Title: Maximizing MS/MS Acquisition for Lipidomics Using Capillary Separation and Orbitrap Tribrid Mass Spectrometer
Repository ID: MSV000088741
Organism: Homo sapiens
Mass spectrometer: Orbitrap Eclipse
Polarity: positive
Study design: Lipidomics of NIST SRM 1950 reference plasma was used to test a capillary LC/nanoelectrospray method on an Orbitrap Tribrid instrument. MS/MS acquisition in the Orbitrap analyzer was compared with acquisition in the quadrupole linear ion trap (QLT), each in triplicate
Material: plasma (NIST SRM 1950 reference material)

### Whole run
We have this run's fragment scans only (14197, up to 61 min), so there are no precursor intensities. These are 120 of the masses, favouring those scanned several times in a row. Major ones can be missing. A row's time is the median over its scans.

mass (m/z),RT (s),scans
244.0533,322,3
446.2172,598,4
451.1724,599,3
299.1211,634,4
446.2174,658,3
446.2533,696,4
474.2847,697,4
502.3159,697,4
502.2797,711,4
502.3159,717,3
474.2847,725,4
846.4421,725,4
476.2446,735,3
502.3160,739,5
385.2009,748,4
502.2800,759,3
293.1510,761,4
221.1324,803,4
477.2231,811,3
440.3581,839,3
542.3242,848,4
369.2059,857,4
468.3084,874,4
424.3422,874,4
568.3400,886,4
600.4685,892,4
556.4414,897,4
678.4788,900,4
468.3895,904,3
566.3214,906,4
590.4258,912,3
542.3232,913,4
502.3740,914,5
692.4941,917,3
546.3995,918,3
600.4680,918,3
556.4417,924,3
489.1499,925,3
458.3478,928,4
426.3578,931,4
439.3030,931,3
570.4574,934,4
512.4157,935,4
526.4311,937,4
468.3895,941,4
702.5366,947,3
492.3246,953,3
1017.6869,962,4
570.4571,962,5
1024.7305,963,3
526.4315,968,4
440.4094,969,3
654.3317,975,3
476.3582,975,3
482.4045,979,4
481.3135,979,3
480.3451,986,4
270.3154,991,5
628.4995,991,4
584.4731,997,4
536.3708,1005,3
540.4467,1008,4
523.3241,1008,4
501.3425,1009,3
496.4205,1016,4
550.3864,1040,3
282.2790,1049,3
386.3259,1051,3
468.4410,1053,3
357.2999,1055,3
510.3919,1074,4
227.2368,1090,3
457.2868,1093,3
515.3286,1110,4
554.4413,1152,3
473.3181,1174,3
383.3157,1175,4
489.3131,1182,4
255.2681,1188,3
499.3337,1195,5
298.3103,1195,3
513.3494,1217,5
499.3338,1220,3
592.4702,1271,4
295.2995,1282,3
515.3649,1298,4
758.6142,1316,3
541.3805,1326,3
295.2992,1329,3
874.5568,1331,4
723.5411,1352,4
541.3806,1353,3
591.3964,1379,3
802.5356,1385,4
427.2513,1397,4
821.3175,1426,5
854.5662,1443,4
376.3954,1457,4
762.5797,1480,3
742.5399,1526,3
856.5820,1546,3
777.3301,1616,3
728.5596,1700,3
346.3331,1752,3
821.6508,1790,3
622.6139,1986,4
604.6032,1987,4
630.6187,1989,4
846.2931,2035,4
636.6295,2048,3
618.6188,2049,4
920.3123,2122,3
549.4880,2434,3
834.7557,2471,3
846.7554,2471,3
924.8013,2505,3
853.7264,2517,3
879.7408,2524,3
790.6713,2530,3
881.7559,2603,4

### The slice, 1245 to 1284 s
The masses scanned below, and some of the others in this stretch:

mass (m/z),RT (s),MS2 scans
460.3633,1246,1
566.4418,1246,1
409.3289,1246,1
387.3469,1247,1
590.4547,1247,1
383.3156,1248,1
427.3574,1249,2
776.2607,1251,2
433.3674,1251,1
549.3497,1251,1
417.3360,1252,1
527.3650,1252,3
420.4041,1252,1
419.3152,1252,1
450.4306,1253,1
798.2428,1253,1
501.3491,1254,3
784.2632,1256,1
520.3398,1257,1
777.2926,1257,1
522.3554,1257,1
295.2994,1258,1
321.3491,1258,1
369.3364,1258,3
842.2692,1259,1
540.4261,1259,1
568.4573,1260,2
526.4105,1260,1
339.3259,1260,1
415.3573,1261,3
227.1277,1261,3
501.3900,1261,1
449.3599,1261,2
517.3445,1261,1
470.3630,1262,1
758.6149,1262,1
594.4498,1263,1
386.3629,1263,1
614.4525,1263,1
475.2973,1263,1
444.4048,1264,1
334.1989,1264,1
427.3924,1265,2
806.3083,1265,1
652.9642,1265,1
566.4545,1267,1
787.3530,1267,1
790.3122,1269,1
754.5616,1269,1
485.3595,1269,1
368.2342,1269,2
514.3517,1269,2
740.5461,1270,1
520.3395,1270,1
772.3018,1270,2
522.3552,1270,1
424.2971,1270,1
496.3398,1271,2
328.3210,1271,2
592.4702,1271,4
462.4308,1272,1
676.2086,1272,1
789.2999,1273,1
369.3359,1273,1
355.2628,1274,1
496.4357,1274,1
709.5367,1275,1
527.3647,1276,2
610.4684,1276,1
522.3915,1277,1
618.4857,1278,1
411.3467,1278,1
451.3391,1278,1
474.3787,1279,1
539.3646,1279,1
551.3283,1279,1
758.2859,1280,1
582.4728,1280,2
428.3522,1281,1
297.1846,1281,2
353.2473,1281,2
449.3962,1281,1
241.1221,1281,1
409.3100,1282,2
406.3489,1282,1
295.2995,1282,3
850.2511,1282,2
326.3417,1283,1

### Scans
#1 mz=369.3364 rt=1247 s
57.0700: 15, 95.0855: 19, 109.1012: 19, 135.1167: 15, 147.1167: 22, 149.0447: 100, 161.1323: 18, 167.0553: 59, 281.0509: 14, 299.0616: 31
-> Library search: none. No formula scored well. Low-mass fragments fit 161.1323 C12H17+, 147.1167 C11H15+, 135.1167 C10H15+, 109.1012 C8H13+, 95.0855 C7H11+, 57.0700 C4H9+.

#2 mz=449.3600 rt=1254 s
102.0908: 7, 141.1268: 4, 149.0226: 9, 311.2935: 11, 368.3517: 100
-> Composition C26H50NaO4+; not identified further. Another ion of the same compound would help confirm this. Some main peaks are unassigned, so the spectrum may be mixed.

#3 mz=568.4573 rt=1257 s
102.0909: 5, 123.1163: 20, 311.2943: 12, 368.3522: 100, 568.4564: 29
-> Best ion formula, uncertain: C33H62NO6+.
Annotated peaks:
- m/z 102.0909 C5H12NO+
- m/z 123.1163 C9H15+
- m/z 311.2943 C20H39O2+
- m/z 368.3522 C23H46NO2+
- m/z 568.4564 C33H62NO6+ (precursor)

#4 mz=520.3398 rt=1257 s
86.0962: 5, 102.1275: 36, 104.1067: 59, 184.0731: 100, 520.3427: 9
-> Level 3: LPC 18:2 | C26H50NO7P | [M+H]+.
Annotated peaks:
- m/z 86.0962 C5H12N+
- m/z 102.1275 C6H16N+
- m/z 104.1067 C5H14NO+
- m/z 184.0731 C5H15NO4P+
- m/z 520.3427 C26H51NO7P+ (precursor)

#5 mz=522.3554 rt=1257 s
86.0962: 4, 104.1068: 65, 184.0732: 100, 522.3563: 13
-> Lipid: LPC 18:1 (C26H52NO7P, [M+H]+).
Annotated peaks:
- m/z 86.0962 C5H12N+
- m/z 104.1068 C5H14NO+
- m/z 184.0732 C5H15NO4P+
- m/z 522.3563 C26H53NO7P+ (precursor)

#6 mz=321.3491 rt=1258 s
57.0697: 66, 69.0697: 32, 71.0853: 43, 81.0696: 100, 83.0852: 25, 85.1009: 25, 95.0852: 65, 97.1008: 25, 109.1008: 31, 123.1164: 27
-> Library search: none. No formula scored well. Low-mass fragments fit 109.1008 C8H13+, 97.1008 C7H13+, 95.0852 C7H11+, 85.1009 C6H13+, 83.0852 C6H11+, 81.0696 C6H9+, 71.0853 C5H11+, 69.0697 C5H9+, 57.0697 C4H9+.

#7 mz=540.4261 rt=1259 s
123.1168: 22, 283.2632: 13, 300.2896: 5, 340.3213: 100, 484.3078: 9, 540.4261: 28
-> Likely formula C31H57NO6 ([M+H]+, ion C31H58NO6+). Class: Fatty Acyls.
Annotated peaks:
- m/z 123.1168 C9H15+
- m/z 283.2632 C18H35O2+
- m/z 300.2896 C18H38NO2+
- m/z 340.3213 C21H42NO2+
- m/z 540.4261 C31H58NO6+ (precursor)
Candidates for C31H57NO6 [M+H]+, with the chance of each:
- 0.22 CCCCCCCCCCCCCCCC(=O)OCCN1C(C)(C)CC(OC(=O)CCC(=O)O)CC1(C)C (in silico)
- 0.78 none of these

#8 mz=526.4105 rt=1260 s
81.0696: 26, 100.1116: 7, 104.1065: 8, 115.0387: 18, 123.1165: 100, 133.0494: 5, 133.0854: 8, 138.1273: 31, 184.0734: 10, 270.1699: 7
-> Best ion formula, uncertain: C30H56NO6+.
Annotated peaks:
- m/z 81.0696 C6H9+
- m/z 100.1116 C6H14N+
- m/z 104.1065 C5H14NO+
- m/z 115.0387 C5H7O3+
- m/z 123.1165 C9H15+
- m/z 133.0494 C5H9O4+
- m/z 138.1273 C9H16N+
- m/z 270.1699 C14H24NO4+

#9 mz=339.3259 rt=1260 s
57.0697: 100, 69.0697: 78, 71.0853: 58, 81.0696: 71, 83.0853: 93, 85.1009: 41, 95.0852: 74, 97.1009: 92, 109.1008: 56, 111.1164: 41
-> Best ion formula, uncertain: C22H43O2+.
Annotated peaks:
- m/z 57.0697 C4H9+
- m/z 69.0697 C5H9+
- m/z 71.0853 C5H11+
- m/z 81.0696 C6H9+
- m/z 83.0853 C6H11+
- m/z 85.1009 C6H13+
- m/z 95.0852 C7H11+
- m/z 97.1009 C7H13+
- m/z 109.1008 C8H13+
- m/z 111.1164 C8H15+

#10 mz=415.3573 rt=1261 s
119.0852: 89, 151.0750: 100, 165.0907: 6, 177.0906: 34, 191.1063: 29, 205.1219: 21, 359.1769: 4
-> Composition C28H47O2+; not identified further.
Annotated peaks:
- m/z 119.0852 C9H11+
- m/z 151.0750 C9H11O2+
- m/z 165.0907 C10H13O2+
- m/z 177.0906 C11H13O2+
- m/z 191.1063 C12H15O2+
- m/z 205.1219 C13H17O2+

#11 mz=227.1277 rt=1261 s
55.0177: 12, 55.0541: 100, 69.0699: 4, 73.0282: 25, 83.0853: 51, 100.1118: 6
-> Composition C12H19O4+; not identified further.
Annotated peaks:
- m/z 55.0177 C3H3O+
- m/z 55.0541 C4H7+
- m/z 69.0699 C5H9+
- m/z 73.0282 C3H5O2+
- m/z 83.0853 C6H11+

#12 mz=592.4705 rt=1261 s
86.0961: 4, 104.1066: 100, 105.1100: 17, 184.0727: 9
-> [M+H]+ of LPC O-24:1, C32H66NO6P.
Annotated peaks:
- m/z 86.0961 C5H12N+
- m/z 104.1066 C5H14NO+
- m/z 184.0727 C5H15NO4P+

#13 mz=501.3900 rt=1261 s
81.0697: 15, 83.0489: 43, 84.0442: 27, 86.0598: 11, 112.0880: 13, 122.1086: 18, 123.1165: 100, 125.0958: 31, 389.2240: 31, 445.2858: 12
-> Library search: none. Formula candidates: C27H53N2O6+ 0.39. Low-mass fragments fit 125.0958 C8H13O+, 123.1165 C9H15+, 86.0598 C4H8NO+, 84.0442 C4H6NO+, 83.0489 C5H7O+, 81.0697 C6H9+.

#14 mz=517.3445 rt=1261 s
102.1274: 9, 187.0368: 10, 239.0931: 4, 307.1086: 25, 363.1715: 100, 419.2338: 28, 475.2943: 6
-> Best ion formula, uncertain: C31H50O4P+.
Annotated peaks:
- m/z 307.1086 C16H20O4P+
- m/z 363.1715 C20H28O4P+
- m/z 419.2338 C24H36O4P+
- m/z 475.2943 C28H44O4P+
Candidates for C31H49O4P [M+H]+, with the chance of each:
- 0.12 CC(C)OP(=O)(Oc1ccc(C(C)(C)C)cc1C(C)(C)C)Oc1ccc(C(C)(C)C)cc1C(C)(C)C (in silico)
- 0.88 none of these

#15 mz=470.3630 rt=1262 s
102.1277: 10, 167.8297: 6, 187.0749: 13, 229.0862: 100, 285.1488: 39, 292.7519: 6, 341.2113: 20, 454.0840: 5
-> Likely formula C30H44O3 ([M+NH4]+, ion C30H48NO3+).
Annotated peaks:
- m/z 187.0749 C12H11O2+
- m/z 229.0862 C14H13O3+
- m/z 285.1488 C18H21O3+
- m/z 341.2113 C22H29O3+

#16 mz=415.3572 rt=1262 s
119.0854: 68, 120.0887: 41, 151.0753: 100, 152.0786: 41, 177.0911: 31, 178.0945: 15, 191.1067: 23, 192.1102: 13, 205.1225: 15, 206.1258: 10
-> Composition C28H47O2+; not identified further.
Annotated peaks:
- m/z 119.0854 C9H11+
- m/z 151.0753 C9H11O2+
- m/z 177.0911 C11H13O2+
- m/z 191.1067 C12H15O2+
- m/z 205.1225 C13H17O2+
Candidates for C28H46O2 [M+H]+, with the chance of each:
- 0.23 CC(C)=CCCC(C)CCCC(C)CCCC1(C)CCc2cc(O)c(C)c(C)c2O1
- 0.16 CC(=CCCC1(C)CCc2c(C)c(O)cc(C)c2O1)CCCC(C)CCCC(C)C
- 0.03 CC(=CCC1=C(C)C(=O)C=C(C)C1=O)CCCC(C)CCCC(C)CCCC(C)C
- 0.58 none of these

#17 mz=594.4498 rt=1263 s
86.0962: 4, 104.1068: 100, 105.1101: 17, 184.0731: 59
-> [M+H]+ of LPC 23:0, C31H64NO7P (rule-based lipid annotation).
Annotated peaks:
- m/z 86.0962 C5H12N+
- m/z 104.1068 C5H14NO+
- m/z 184.0731 C5H15NO4P+

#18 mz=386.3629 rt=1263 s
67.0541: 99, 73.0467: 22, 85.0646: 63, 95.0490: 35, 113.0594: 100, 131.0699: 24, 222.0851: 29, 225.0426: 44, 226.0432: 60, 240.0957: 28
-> Likely formula C23H44O3 ([M+NH4]+, ion C23H48NO3+).
Annotated peaks:
- m/z 67.0541 C5H7+
- m/z 85.0646 C5H9O+
- m/z 95.0490 C6H7O+
- m/z 113.0594 C6H9O2+
- m/z 131.0699 C6H11O3+

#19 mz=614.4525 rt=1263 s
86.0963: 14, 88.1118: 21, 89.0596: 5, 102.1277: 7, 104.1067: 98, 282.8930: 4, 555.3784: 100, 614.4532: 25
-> Tentatively the lipid LPC O-24:1 (C32H66NO6P, [M+Na]+).
Annotated peaks:
- m/z 86.0963 C5H12N+
- m/z 88.1118 C5H14N+
- m/z 102.1277 C6H16N+
- m/z 104.1067 C5H14NO+
- m/z 555.3784 C29H57NaO6P+
- m/z 614.4532 C32H66NNaO6P+ (precursor)

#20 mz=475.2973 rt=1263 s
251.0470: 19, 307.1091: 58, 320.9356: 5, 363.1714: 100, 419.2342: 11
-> Likely formula C28H43O4P ([M+H]+, ion C28H44O4P+).
Annotated peaks:
- m/z 251.0470 C12H12O4P+
- m/z 307.1091 C16H20O4P+
- m/z 363.1714 C20H28O4P+
- m/z 419.2342 C24H36O4P+
Candidates for C28H43O4P [M+H]+, with the chance of each:
- 0.36 bis(2,4-ditert-butylphenyl) hydrogen phosphate, CC(C)(C)c1ccc(OP(=O)(O)Oc2ccc(C(C)(C)C)cc2C(C)(C)C)c(C(C)(C)C)c1
- 0.64 none of these

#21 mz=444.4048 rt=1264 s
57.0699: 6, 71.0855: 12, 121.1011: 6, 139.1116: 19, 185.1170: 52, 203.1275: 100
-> Composition C26H54NO4+; not identified further.
Annotated peaks:
- m/z 57.0699 C4H9+
- m/z 71.0855 C5H11+
- m/z 121.1011 C9H13+
- m/z 139.1116 C9H15O+
- m/z 185.1170 C10H17O3+
- m/z 203.1275 C10H19O4+

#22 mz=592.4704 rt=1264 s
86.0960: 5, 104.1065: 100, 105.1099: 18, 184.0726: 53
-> [M+H]+ of LPC O-24:1, C32H66NO6P.
Annotated peaks:
- m/z 86.0960 C5H12N+
- m/z 104.1065 C5H14NO+
- m/z 184.0726 C5H15NO4P+

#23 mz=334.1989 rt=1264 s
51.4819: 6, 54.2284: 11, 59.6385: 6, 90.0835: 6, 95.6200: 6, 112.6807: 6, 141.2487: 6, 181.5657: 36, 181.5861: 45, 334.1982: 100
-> Best ion formula, uncertain: C17H29NNaO4+. Another ion of the same compound would help confirm this.

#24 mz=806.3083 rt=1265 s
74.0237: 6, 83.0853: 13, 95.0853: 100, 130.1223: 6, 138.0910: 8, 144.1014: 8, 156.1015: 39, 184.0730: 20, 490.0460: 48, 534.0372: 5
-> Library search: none. No formula scored well. Low-mass fragments fit 156.1015 C8H14NO2+, 144.1014 C7H14NO2+, 138.0910 C8H12NO+, 130.1223 C7H16NO+, 95.0853 C7H11+, 83.0853 C6H11+, 74.0237 C2H4NO2+.

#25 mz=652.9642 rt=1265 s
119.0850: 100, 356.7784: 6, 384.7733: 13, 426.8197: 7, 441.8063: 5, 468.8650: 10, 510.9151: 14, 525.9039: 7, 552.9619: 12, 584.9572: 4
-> Reads as inorganic or metal-containing ion.

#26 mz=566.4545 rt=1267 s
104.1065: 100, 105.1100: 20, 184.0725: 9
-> Composition C30H65NO6P+; not identified further. Class: Glycerophospholipids.
Annotated peaks:
- m/z 104.1065 C5H14NO+
- m/z 184.0725 C5H15NO4P+

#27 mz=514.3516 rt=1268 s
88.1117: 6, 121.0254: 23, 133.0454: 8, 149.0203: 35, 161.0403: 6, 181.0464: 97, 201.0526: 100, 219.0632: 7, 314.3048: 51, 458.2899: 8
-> Best ion formula, uncertain: C24H53NO8P+. Another ion of the same compound would help confirm this.

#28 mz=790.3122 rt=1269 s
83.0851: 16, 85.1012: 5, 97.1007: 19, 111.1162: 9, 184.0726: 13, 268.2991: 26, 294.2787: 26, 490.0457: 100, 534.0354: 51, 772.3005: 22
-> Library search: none. No formula scored well. Neutral losses: H2O to 772.3005. Low-mass fragments fit 111.1162 C8H15+, 97.1007 C7H13+, 85.1012 C6H13+, 83.0851 C6H11+.

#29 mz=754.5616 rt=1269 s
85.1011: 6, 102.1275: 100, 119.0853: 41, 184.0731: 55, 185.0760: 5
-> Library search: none. Formula candidates: C46H76NO7+ 0.69. Top candidate: [M+H]+ of C46H75NO7. Under C46H76NO7+: peaks explained: 119.0853 C9H11+, 102.1275 C6H16N+, 85.1011 C6H13+.

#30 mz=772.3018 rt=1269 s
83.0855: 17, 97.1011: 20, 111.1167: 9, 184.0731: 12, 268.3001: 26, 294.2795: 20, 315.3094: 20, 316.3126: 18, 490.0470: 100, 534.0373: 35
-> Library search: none. No formula scored well. Low-mass fragments fit 111.1167 C8H15+, 97.1011 C7H13+, 83.0855 C6H11+.

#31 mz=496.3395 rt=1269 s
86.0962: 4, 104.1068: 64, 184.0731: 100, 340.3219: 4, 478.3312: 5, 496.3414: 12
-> Fragments are those of a lysophosphatidylcholine. Mass fits LPC 16:0, C24H50NO7P, as [M+H]+.
Annotated peaks:
- m/z 86.0962 C5H12N+
- m/z 104.1068 C5H14NO+
- m/z 184.0731 C5H15NO4P+
- m/z 496.3414 C24H51NO7P+ (precursor)

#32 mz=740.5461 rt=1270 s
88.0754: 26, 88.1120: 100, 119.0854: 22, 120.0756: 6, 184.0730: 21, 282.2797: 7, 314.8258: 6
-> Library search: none. Formula candidates: C45H74NO7+ 0.65; C38H79NO10P+ 0.11. Top candidate: [M+H]+ of C45H73NO7. Under C45H74NO7+: fragments: 119.0854 C9H11+, 88.1120 C5H14N+, 88.0754 C4H10NO+.

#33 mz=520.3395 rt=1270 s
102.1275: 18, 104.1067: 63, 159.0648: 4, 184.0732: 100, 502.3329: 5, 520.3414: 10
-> LPC 18:2, C26H50NO7P, [M+H]+; lysophosphatidylcholine by its class-specific fragments.
Annotated peaks:
- m/z 102.1275 C6H16N+
- m/z 104.1067 C5H14NO+
- m/z 159.0648 C7H11O4+
- m/z 184.0732 C5H15NO4P+
- m/z 520.3414 C26H51NO7P+ (precursor)

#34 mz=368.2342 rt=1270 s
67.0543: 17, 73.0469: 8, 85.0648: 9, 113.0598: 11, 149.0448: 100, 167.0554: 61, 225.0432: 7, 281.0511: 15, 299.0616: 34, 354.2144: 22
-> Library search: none. No formula scored well. Low-mass fragments fit 113.0598 C6H9O2+, 85.0648 C5H9O+, 67.0543 C5H7+.

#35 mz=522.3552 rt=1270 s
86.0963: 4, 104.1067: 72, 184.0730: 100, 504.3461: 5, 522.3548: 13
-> Level 3: LPC 18:1 | C26H52NO7P | [M+H]+. Double-bond position and branching are not determined.
Annotated peaks:
- m/z 86.0963 C5H12N+
- m/z 104.1067 C5H14NO+
- m/z 184.0730 C5H15NO4P+
- m/z 522.3548 C26H53NO7P+ (precursor)

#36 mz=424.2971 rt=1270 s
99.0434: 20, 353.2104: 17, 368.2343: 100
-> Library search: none. No formula scored well. Neutral losses: C4H8 to 368.2343. Low-mass fragments fit 99.0434 C5H7O2+.

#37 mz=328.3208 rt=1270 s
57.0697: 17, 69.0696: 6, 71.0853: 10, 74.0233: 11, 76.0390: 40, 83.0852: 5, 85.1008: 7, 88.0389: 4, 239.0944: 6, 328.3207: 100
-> Likely formula C20H41NO2 ([M+H]+, ion C20H42NO2+). Class: Carboxylic acids and derivatives.
Annotated peaks:
- m/z 57.0697 C4H9+
- m/z 69.0696 C5H9+
- m/z 71.0853 C5H11+
- m/z 74.0233 C2H4NO2+
- m/z 76.0390 C2H6NO2+
- m/z 83.0852 C6H11+
- m/z 85.1008 C6H13+
- m/z 88.0389 C3H6NO2+
- m/z 328.3207 C20H42NO2+ (precursor)

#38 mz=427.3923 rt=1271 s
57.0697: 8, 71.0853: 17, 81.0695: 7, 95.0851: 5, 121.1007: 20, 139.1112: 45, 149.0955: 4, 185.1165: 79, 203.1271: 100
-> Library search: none. No formula scored well. Low-mass fragments fit 139.1112 C9H15O+, 121.1007 C9H13+, 81.0695 C6H9+, 71.0853 C5H11+, 57.0697 C4H9+.

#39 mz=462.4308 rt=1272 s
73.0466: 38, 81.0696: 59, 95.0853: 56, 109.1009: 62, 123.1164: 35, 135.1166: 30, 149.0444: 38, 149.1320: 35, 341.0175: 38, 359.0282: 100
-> Reads as siloxane background ion.

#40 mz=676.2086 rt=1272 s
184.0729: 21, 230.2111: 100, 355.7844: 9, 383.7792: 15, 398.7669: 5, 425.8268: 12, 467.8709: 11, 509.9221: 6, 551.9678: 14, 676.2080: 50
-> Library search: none. Formula candidates: C28H38NO18+ 0.12.

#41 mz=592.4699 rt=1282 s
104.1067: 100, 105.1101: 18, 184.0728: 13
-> [M+H]+ of LPC O-24:1, C32H66NO6P.
Annotated peaks:
- m/z 104.1067 C5H14NO+
- m/z 184.0728 C5H15NO4P+

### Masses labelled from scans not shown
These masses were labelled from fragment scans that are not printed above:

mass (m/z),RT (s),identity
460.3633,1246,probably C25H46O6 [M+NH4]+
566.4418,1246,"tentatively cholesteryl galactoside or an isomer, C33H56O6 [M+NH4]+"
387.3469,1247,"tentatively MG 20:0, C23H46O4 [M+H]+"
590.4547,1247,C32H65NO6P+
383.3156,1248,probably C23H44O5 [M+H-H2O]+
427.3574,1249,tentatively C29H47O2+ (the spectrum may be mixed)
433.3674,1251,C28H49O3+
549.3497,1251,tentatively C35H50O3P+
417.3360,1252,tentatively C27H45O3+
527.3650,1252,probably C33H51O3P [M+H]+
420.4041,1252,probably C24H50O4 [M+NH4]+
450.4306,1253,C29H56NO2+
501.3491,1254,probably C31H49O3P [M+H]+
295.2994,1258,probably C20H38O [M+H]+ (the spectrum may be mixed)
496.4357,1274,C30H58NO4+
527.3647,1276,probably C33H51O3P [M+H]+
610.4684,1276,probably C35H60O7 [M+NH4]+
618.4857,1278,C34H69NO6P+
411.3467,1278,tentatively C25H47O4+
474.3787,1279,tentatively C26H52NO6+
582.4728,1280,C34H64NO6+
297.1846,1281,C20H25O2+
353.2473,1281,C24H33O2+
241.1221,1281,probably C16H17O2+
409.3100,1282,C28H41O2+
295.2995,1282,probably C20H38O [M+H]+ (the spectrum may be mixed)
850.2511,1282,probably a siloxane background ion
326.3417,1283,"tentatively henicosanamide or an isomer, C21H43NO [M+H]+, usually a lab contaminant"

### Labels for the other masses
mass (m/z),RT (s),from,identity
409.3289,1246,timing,probably [M+Na]+ of the molecule that gives 387.3469 (tentatively MG 20:0)
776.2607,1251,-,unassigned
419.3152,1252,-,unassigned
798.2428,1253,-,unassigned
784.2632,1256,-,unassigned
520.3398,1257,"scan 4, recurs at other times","LPC 18:2, C26H50NO7P [M+H]+ (perhaps background, or a peak's tail)"
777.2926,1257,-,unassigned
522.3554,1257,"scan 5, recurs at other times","LPC 18:1, C26H52NO7P [M+H]+ (perhaps background, or a peak's tail)"
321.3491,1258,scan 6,unassigned
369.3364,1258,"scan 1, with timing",probably [M+H]+ of the molecule that gives 386.3629 (C23H44O3)
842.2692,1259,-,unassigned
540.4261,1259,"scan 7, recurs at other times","probably C31H57NO6 [M+H]+ (perhaps background, or a peak's tail)"
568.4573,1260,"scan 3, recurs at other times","tentatively C33H62NO6+ (perhaps background, or a peak's tail)"
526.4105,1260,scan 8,tentatively C30H56NO6+
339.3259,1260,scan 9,tentatively C22H43O2+
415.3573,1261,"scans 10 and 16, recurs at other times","C28H47O2+ (perhaps background, or a peak's tail)"
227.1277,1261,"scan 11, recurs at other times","C12H19O4+ (perhaps background, or a peak's tail)"
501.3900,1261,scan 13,unassigned
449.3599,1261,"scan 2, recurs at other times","probably C26H50NaO4+ (the spectrum may be mixed) (perhaps background, or a peak's tail)"
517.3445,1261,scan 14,tentatively C31H50O4P+
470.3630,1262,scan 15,probably C30H44O3 [M+NH4]+
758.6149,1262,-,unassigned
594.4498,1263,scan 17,"LPC 23:0, C31H64NO7P [M+H]+"
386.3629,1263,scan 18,probably C23H44O3 [M+NH4]+
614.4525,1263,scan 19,"tentatively LPC O-24:1, C32H66NO6P [M+Na]+"
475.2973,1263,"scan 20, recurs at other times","probably C28H43O4P [M+H]+ (perhaps background, or a peak's tail)"
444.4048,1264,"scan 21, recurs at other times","C26H54NO4+ (perhaps background, or a peak's tail)"
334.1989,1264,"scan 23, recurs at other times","tentatively C17H29NNaO4+ (perhaps background, or a peak's tail)"
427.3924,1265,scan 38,unassigned
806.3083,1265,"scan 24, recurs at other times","unassigned (perhaps background, or a peak's tail)"
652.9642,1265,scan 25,probably an inorganic or metal-containing ion
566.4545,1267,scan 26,C30H65NO6P+
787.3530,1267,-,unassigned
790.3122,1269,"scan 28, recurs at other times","unassigned (perhaps background, or a peak's tail)"
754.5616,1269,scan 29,unassigned
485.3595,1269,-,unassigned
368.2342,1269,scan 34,unassigned
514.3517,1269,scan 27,tentatively C24H53NO8P+
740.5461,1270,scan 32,unassigned
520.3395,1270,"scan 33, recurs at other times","LPC 18:2, C26H50NO7P [M+H]+ (perhaps background, or a peak's tail)"
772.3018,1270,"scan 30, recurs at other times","unassigned (perhaps background, or a peak's tail)"
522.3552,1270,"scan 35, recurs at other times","LPC 18:1, C26H52NO7P [M+H]+ (perhaps background, or a peak's tail)"
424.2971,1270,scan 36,unassigned
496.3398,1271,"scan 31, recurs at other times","LPC 16:0, C24H50NO7P [M+H]+ (perhaps background, or a peak's tail)"
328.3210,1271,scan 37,probably C20H41NO2 [M+H]+
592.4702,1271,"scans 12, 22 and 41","LPC O-24:1, C32H66NO6P [M+H]+"
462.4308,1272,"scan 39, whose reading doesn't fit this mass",unassigned
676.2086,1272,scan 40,unassigned
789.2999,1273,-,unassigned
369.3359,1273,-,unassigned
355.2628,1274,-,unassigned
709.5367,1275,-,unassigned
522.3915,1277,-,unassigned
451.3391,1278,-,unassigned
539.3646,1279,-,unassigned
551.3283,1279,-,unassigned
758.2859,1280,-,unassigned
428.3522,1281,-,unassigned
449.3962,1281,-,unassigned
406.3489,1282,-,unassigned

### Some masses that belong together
- At 1247 s, 2 masses probably come from one molecule, tentatively MG 20:0 (C23H46O4): 387.3469 [M+H]+ and 409.3289 [M+Na]+.
- At 1263 s, 2 masses probably come from one molecule, C23H44O3: 386.3629 [M+NH4]+ and 369.3364 [M+H]+.